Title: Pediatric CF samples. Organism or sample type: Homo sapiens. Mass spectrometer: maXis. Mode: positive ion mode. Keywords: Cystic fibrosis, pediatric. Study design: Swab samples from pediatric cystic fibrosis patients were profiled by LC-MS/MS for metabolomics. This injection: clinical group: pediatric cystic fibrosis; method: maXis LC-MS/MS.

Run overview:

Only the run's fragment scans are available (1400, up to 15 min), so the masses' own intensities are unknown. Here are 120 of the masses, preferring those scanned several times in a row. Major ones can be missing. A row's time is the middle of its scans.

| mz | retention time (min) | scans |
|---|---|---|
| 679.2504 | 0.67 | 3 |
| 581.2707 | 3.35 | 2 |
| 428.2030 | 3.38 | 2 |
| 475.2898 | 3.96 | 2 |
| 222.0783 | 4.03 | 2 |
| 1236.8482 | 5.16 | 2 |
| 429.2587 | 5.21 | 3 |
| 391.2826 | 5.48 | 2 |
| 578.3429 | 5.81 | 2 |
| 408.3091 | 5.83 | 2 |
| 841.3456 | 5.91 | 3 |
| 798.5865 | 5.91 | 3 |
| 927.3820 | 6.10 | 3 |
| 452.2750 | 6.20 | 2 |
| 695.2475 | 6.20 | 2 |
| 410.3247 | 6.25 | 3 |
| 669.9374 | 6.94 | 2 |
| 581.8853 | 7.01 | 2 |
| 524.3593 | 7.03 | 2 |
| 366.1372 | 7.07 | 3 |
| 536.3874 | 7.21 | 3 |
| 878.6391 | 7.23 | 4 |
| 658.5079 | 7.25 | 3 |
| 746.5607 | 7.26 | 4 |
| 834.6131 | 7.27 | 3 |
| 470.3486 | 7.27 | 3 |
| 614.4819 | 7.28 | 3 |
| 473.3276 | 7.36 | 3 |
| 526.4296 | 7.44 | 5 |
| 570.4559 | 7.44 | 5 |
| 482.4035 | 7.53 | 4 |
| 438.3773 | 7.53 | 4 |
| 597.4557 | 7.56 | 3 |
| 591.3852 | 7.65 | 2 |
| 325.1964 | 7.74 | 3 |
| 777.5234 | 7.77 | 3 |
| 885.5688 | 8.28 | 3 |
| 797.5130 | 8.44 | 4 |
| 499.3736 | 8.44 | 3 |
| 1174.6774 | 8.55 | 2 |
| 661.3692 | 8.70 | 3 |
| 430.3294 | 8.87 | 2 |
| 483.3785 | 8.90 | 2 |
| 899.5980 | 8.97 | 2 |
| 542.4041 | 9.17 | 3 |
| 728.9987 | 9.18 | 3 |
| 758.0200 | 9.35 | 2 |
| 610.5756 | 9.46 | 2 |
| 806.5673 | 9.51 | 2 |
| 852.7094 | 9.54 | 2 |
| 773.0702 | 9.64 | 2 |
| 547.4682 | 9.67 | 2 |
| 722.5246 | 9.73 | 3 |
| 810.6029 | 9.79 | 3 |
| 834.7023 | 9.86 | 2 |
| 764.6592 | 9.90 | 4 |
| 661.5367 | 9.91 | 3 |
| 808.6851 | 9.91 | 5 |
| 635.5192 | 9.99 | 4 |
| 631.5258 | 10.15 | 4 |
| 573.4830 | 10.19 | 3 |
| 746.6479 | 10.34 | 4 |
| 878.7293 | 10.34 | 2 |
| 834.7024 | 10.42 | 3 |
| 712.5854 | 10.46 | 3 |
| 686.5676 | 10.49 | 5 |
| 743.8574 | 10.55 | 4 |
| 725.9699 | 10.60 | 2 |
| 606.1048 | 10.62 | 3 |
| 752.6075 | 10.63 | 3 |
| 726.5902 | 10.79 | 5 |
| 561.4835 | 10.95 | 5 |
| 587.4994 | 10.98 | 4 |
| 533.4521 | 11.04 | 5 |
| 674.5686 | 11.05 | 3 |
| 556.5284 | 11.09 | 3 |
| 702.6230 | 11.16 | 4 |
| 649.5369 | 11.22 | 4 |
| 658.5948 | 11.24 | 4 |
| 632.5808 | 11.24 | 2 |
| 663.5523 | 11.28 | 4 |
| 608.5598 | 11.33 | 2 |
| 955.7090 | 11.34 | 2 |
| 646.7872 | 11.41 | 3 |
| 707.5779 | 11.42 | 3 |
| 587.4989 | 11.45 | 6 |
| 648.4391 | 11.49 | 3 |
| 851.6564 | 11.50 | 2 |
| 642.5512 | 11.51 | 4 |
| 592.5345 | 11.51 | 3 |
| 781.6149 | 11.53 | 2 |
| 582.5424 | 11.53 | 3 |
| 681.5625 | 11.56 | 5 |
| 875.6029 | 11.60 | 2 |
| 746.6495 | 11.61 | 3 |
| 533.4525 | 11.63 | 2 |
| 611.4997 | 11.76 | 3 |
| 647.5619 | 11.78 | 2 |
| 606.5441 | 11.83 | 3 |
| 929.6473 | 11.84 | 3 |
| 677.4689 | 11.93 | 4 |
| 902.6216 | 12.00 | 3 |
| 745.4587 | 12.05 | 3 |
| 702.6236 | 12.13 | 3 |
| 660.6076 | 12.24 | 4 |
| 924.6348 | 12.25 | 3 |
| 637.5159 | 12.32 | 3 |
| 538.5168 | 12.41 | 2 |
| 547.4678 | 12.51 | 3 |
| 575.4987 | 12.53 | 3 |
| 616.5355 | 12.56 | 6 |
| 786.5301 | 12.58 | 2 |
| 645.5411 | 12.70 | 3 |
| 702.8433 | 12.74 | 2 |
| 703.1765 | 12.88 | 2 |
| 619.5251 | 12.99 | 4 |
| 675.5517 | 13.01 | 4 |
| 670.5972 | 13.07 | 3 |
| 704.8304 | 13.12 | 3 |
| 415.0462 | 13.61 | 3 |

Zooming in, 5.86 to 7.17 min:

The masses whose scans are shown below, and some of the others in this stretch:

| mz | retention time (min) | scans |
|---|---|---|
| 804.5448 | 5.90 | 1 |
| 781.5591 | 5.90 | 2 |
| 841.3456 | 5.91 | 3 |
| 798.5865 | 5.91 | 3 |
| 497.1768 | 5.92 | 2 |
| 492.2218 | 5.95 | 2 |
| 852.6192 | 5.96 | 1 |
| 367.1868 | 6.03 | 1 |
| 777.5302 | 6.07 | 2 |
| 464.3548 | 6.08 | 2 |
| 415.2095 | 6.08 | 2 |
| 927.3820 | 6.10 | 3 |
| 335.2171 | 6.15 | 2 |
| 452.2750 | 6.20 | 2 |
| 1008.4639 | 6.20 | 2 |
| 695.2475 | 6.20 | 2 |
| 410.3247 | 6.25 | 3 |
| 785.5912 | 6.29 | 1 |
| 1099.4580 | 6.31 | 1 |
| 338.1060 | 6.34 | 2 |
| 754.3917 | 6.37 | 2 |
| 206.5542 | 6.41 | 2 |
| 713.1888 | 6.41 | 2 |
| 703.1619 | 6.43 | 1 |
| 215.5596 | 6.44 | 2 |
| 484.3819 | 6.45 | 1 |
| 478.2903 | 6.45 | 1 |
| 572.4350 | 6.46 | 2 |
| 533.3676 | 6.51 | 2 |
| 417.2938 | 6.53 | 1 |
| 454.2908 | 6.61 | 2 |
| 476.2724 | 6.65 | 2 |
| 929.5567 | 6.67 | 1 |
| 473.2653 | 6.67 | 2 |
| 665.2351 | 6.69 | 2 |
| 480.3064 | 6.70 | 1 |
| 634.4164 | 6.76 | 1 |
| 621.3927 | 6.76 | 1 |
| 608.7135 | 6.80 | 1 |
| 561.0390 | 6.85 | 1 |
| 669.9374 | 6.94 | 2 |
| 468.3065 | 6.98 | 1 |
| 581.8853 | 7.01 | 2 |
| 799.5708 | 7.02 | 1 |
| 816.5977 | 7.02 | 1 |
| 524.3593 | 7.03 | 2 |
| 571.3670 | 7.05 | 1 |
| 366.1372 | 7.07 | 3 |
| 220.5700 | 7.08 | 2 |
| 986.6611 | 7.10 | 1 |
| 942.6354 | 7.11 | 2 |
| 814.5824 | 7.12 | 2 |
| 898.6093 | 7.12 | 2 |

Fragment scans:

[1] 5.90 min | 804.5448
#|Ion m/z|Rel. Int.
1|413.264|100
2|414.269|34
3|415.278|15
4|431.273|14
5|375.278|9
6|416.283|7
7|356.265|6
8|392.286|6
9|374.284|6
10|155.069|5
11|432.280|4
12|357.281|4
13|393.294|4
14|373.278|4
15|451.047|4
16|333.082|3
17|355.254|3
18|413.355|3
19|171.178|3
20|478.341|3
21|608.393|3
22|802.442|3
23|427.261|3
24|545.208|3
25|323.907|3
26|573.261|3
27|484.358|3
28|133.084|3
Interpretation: Tentative composition C48H76NaO8+. The selected precursor is its M+1 isotope peak.

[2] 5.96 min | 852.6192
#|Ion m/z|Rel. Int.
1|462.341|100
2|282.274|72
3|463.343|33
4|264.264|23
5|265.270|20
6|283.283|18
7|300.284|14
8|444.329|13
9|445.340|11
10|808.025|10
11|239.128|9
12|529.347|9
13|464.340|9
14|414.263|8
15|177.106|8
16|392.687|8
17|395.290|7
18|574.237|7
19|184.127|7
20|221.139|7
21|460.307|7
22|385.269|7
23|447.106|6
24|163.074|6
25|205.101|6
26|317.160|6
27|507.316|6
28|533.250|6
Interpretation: No confident formula. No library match.

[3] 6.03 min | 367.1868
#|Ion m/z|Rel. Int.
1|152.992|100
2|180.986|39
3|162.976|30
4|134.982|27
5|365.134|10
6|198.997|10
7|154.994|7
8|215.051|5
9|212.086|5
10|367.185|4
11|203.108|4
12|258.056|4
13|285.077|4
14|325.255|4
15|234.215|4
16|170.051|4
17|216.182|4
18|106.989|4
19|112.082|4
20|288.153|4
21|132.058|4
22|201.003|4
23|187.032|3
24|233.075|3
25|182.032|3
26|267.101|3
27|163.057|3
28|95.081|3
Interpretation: Tentative composition C16H32O7P+. Some main peaks are unassigned, so the spectrum may be mixed.

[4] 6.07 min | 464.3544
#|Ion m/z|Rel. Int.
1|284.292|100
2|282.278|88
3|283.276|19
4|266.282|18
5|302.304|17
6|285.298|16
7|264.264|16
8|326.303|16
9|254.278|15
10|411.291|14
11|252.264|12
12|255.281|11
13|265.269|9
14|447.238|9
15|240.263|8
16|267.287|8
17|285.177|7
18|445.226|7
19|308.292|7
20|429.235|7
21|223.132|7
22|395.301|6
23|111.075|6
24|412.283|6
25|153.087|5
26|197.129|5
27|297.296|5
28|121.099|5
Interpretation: Neutral losses: C6H10O5 to 302.304, C6H12O6 to 284.292. No confident formula. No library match.

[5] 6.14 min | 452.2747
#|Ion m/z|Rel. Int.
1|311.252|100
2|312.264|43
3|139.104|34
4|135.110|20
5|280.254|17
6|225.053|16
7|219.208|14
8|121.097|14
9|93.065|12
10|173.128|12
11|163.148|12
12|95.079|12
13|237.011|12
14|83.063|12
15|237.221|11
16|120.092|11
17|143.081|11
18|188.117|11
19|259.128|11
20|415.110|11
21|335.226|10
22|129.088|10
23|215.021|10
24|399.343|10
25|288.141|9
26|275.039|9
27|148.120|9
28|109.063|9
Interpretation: The ion is C21H43NO7P+. A better scan would help confirm this.

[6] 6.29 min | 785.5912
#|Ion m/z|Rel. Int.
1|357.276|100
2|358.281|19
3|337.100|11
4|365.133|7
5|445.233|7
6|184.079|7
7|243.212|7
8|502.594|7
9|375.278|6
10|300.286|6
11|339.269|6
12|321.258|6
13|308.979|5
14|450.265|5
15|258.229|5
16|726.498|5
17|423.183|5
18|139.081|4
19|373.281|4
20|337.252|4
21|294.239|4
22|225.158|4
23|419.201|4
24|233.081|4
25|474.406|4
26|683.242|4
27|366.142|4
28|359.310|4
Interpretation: The ion is C48H81O8+.
Fragment ions:
  233.081: C13H13O4+
  321.258: C24H33+
  337.252: C24H33O+
  339.269: C24H35O+
  357.276: C24H37O2+

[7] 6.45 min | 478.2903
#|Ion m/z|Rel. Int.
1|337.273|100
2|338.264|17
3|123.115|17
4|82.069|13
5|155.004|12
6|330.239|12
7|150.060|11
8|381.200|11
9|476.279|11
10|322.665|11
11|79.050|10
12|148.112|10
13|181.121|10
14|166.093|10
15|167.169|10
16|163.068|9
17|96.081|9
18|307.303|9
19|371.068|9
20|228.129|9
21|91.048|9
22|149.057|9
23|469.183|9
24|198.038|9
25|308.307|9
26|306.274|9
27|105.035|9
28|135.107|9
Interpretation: LPE 18:2, C23H44NO7P, [M+H]+; lysophosphatidylethanolamine by its class-specific fragments.
Fragment ions:
  96.081: C6H10N+
  148.112: C10H14N+
  181.121: C11H17O2+
  337.273: C21H37O3+

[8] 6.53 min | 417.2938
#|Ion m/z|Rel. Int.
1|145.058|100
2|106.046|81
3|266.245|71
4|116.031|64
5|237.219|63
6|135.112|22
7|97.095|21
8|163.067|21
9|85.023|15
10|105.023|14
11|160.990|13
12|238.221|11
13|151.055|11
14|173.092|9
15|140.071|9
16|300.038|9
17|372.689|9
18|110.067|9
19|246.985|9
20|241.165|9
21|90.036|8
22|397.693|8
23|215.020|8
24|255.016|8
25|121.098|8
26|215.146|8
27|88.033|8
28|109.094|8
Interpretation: Low-mass fragments fit 135.112 C5H15N2O2+. No confident formula. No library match.

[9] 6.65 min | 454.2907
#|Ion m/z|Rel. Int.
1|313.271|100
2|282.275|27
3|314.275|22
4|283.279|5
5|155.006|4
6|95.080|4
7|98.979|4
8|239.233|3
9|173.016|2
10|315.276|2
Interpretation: Lipid: LPE 16:0 (C21H44NO7P, [M+H]+).

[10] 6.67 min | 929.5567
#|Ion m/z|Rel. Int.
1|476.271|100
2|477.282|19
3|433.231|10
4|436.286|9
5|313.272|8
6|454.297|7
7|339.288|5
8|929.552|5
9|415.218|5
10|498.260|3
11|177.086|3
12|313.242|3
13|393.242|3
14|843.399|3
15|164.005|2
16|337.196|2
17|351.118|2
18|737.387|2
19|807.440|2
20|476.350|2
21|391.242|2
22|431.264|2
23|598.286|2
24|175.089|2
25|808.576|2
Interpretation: Elutes with scan 9, and the two masses fit one molecule, C21H44NO7P, as [M+H]+ there and [2M+Na]+ here. So this ion is probably C42H88N2NaO14P2+.

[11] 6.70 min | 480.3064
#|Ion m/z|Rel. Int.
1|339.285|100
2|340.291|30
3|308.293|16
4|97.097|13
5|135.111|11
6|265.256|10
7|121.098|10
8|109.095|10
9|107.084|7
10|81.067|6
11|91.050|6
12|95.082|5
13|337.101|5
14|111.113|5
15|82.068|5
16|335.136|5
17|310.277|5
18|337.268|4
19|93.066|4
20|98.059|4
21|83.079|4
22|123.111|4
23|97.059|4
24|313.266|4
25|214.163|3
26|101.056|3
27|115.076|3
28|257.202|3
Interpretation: The ion is C23H47NO7P+.

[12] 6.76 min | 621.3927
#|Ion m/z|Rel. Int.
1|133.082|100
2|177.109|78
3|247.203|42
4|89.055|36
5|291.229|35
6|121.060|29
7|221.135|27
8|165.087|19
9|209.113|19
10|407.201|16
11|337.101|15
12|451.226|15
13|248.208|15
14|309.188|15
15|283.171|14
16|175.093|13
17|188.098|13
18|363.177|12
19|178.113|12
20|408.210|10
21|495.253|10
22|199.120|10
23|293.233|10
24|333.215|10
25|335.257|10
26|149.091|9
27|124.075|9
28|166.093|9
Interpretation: Low-mass fragments fit 149.091 C5H13N2O3+. No confident formula. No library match.

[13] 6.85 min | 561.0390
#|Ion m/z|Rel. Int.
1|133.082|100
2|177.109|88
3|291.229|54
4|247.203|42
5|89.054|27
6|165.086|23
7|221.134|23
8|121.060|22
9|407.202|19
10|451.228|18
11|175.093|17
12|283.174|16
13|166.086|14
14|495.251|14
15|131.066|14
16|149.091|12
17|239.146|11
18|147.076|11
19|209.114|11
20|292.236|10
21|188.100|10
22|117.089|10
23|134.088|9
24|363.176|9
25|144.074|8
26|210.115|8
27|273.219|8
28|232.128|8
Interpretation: Low-mass fragments fit 149.091 C5H13N2O3+, 147.076 C5H11N2O3+. No confident formula. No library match.

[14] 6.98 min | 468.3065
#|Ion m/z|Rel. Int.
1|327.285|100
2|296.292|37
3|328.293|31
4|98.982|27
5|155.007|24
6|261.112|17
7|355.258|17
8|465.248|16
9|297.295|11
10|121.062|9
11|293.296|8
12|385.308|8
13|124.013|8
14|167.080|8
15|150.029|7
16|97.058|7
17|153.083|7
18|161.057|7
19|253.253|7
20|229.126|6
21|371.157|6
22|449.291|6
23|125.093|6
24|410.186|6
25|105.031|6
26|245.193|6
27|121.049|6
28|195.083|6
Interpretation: The ion is C22H47NO7P+.

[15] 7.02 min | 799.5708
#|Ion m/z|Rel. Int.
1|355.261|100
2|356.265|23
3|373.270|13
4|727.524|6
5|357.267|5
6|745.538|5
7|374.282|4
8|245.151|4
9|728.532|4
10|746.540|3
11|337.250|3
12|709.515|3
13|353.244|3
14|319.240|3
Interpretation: Tentatively CC(CCC(=O)OC1CCC2(C)C(C1)CC(O)C1C2CC(O)C2(C)C(C(C)CCC(=O)O)CCC12)C1CCC2C3C(O)CC4CC(O)CCC4(C)C3CC(O)C12C or a related isomer (C48H78O9, [M+H]+).
Fragment ions:
  355.261: C24H35O2+
  727.524: C48H71O5+
  745.538: C48H73O6+ (loss of 3 H2O)
Possible structures for C48H78O9 [M+H]+ (probability):
  CC(CCC(=O)OC1CCC2(C)C(C1)CC(O)C1C2CC(O)C2(C)C(C(C)CCC(=O)O)CCC12)C1CCC2C3C(O)CC4CC(O)CCC4(C)C3CC(O)C12C, p=22%
  CC(CCC(=O)OC(=O)CCC(C)C1CCC2C3C(O)CC4CC(O)CCC4(C)C3CC(O)C12C)C1CCC2C3C(O)CC4CC(O)CCC4(C)C3CC(O)C12C, p=22%
  something else, p=56%

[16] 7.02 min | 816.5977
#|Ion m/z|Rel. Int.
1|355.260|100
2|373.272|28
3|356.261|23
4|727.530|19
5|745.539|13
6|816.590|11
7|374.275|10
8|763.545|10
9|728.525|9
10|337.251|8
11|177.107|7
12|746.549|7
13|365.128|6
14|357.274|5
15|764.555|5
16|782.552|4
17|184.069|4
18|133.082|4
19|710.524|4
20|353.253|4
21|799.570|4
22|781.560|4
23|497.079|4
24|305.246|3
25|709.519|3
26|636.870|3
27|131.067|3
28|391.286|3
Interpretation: Comes out with scan 15, and the two masses fit one molecule, C48H78O9, as [M+H]+ there and [M+NH4]+ here. That would make the ion C48H82NO9+.
Fragment ions:
  337.251: C24H33O+
  355.260: C24H35O2+
  373.272: C24H37O3+
  727.530: C48H71O5+
  728.525: C47H70NO5+
  745.539: C48H73O6+
  763.545: C48H75O7+ (loss of 2 H2O + NH3)
  782.552: C47H76NO8+
  816.590: C48H82NO9+ (precursor)
Possible structures for C48H78O9 [M+NH4]+ (probability):
  CC(CCC(=O)OC1CCC2(C)C(C1)CC(O)C1C2CC(O)C2(C)C(C(C)CCC(=O)O)CCC12)C1CCC2C3C(O)CC4CC(O)CCC4(C)C3CC(O)C12C, p=45%
  CC(CCC(=O)OC(=O)CCC(C)C1CCC2C3C(O)CC4CC(O)CCC4(C)C3CC(O)C12C)C1CCC2C3C(O)CC4CC(O)CCC4(C)C3CC(O)C12C, p=9%
  CC(CCC(=O)O)C1CCC2C3C(O)CC4CCCC(C5CC(O)CC6CC(O)C7C8CCC(C(C)CCC(=O)O)C8(C)C(O)CC7C65C)C4(C)C3CC(O)C12C, p=6%
  something else, p=40%

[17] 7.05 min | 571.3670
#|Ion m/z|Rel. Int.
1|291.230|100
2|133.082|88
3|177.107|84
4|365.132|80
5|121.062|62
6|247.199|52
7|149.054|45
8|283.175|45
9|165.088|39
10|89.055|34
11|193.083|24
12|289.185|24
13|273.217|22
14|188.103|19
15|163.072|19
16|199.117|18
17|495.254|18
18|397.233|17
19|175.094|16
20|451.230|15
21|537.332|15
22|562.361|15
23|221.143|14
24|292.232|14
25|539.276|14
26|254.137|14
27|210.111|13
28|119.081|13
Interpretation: Low-mass fragments fit 119.081 C4H11N2O2+. No confident formula. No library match.

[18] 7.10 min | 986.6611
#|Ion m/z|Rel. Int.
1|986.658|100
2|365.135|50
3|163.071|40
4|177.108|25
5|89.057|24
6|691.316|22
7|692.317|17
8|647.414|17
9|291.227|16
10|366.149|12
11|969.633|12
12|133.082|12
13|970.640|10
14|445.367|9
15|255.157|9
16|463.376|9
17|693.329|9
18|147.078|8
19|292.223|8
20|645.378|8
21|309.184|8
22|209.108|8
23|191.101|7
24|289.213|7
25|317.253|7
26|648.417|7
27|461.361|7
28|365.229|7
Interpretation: Tentative composition C49H96NO18+. A better scan would help confirm this.

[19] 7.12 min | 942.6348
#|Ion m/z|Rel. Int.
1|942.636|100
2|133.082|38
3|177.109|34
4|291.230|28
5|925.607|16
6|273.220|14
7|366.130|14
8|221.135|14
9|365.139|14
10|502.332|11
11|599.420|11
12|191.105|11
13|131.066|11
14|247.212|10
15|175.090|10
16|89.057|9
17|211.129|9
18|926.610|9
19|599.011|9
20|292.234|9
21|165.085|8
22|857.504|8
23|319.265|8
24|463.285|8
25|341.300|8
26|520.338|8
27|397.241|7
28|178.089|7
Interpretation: Neutral losses: NH3 to 925.607. No confident formula. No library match.

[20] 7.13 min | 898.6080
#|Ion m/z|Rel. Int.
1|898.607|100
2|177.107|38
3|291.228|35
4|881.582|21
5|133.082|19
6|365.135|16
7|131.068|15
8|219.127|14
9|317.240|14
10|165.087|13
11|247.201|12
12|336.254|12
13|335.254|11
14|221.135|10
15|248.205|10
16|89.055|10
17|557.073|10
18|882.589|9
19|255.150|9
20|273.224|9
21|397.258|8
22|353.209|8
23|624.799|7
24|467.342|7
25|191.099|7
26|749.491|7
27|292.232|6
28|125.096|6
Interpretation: Tentative composition C45H88NO16+. A better scan would help confirm this. Some main peaks are unassigned, so the spectrum may be mixed.

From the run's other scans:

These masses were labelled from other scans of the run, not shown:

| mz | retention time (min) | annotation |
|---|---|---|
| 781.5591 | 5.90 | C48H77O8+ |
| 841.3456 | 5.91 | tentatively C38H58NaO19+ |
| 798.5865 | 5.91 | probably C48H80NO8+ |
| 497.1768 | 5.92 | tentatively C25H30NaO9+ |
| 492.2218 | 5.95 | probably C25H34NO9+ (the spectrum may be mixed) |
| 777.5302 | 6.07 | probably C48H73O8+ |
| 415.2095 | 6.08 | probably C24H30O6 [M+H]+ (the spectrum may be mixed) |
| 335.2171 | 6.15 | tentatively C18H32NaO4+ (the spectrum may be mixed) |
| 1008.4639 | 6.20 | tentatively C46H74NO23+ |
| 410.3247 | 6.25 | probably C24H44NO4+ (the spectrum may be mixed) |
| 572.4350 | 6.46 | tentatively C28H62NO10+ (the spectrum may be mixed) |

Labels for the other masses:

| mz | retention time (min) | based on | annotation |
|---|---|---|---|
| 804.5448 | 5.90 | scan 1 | perhaps an isotope peak of C48H76NaO8+ |
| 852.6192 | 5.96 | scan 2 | not assigned |
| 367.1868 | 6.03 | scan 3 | tentatively C16H32O7P+ (the spectrum may be mixed) |
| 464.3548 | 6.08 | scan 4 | not assigned |
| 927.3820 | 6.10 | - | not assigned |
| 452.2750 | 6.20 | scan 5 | probably C21H43NO7P+ |
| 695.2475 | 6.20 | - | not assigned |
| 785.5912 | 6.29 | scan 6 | C48H81O8+ |
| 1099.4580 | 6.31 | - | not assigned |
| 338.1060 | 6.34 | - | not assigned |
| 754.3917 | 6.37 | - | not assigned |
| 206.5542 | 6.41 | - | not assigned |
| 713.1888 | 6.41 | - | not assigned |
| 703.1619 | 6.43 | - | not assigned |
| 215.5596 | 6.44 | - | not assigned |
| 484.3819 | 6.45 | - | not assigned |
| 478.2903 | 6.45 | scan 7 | LPE 18:2, C23H44NO7P [M+H]+ |
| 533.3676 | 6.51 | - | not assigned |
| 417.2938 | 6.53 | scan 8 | not assigned |
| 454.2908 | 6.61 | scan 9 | LPE 16:0, C21H44NO7P [M+H]+ |
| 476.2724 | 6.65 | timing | probably [M+Na]+ of the molecule that gives 454.2908 (LPE 16:0) |
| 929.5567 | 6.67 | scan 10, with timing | probably [2M+Na]+ of the molecule that gives 454.2908 (LPE 16:0) |
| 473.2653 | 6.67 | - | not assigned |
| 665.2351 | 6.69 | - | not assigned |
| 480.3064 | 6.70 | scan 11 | probably C23H47NO7P+ |
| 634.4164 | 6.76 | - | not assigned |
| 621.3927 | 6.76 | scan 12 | not assigned |
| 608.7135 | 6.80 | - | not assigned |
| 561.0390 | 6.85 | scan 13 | not assigned |
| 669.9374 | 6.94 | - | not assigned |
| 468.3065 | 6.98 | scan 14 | probably C22H47NO7P+ |
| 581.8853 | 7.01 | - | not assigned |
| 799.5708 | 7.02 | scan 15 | tentatively CC(CCC(=O)OC1CCC2(C)C(C1)CC(O)C1C2CC(O)C2(C)C(C(C)CCC(=O)O)CCC12)C1CCC2C3C(O)CC4CC(O)CCC4(C)C3CC(O)C12C or an isomer, C48H78O9 [M+H]+ |
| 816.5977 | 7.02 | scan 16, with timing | probably [M+NH4]+ of the molecule that gives 799.5708 (C48H78O9) |
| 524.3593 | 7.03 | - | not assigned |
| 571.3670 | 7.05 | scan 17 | not assigned |
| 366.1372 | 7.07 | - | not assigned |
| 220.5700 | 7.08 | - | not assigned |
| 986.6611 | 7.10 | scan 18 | tentatively C49H96NO18+ |
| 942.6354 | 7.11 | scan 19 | not assigned |
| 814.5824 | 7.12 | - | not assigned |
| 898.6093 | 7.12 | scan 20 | tentatively C45H88NO16+ (the spectrum may be mixed) |

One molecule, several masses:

- At 6.61 min, 3 masses probably come from one molecule, LPE 16:0 (C21H44NO7P): 454.2908 [M+H]+, 476.2724 [M+Na]+ and 929.5567 [2M+Na]+.
- At 7.02 min, 2 masses probably come from one molecule, tentatively CC(CCC(=O)OC1CCC2(C)C(C1)CC(O)C1C2CC(O)C2(C)C(C(C)CCC(=O)O)CCC12)C1CCC2C3C(O)CC4CC(O)CCC4(C)C3CC(O)C12C or an isomer (C48H78O9): 799.5708 [M+H]+ and 816.5977 [M+NH4]+.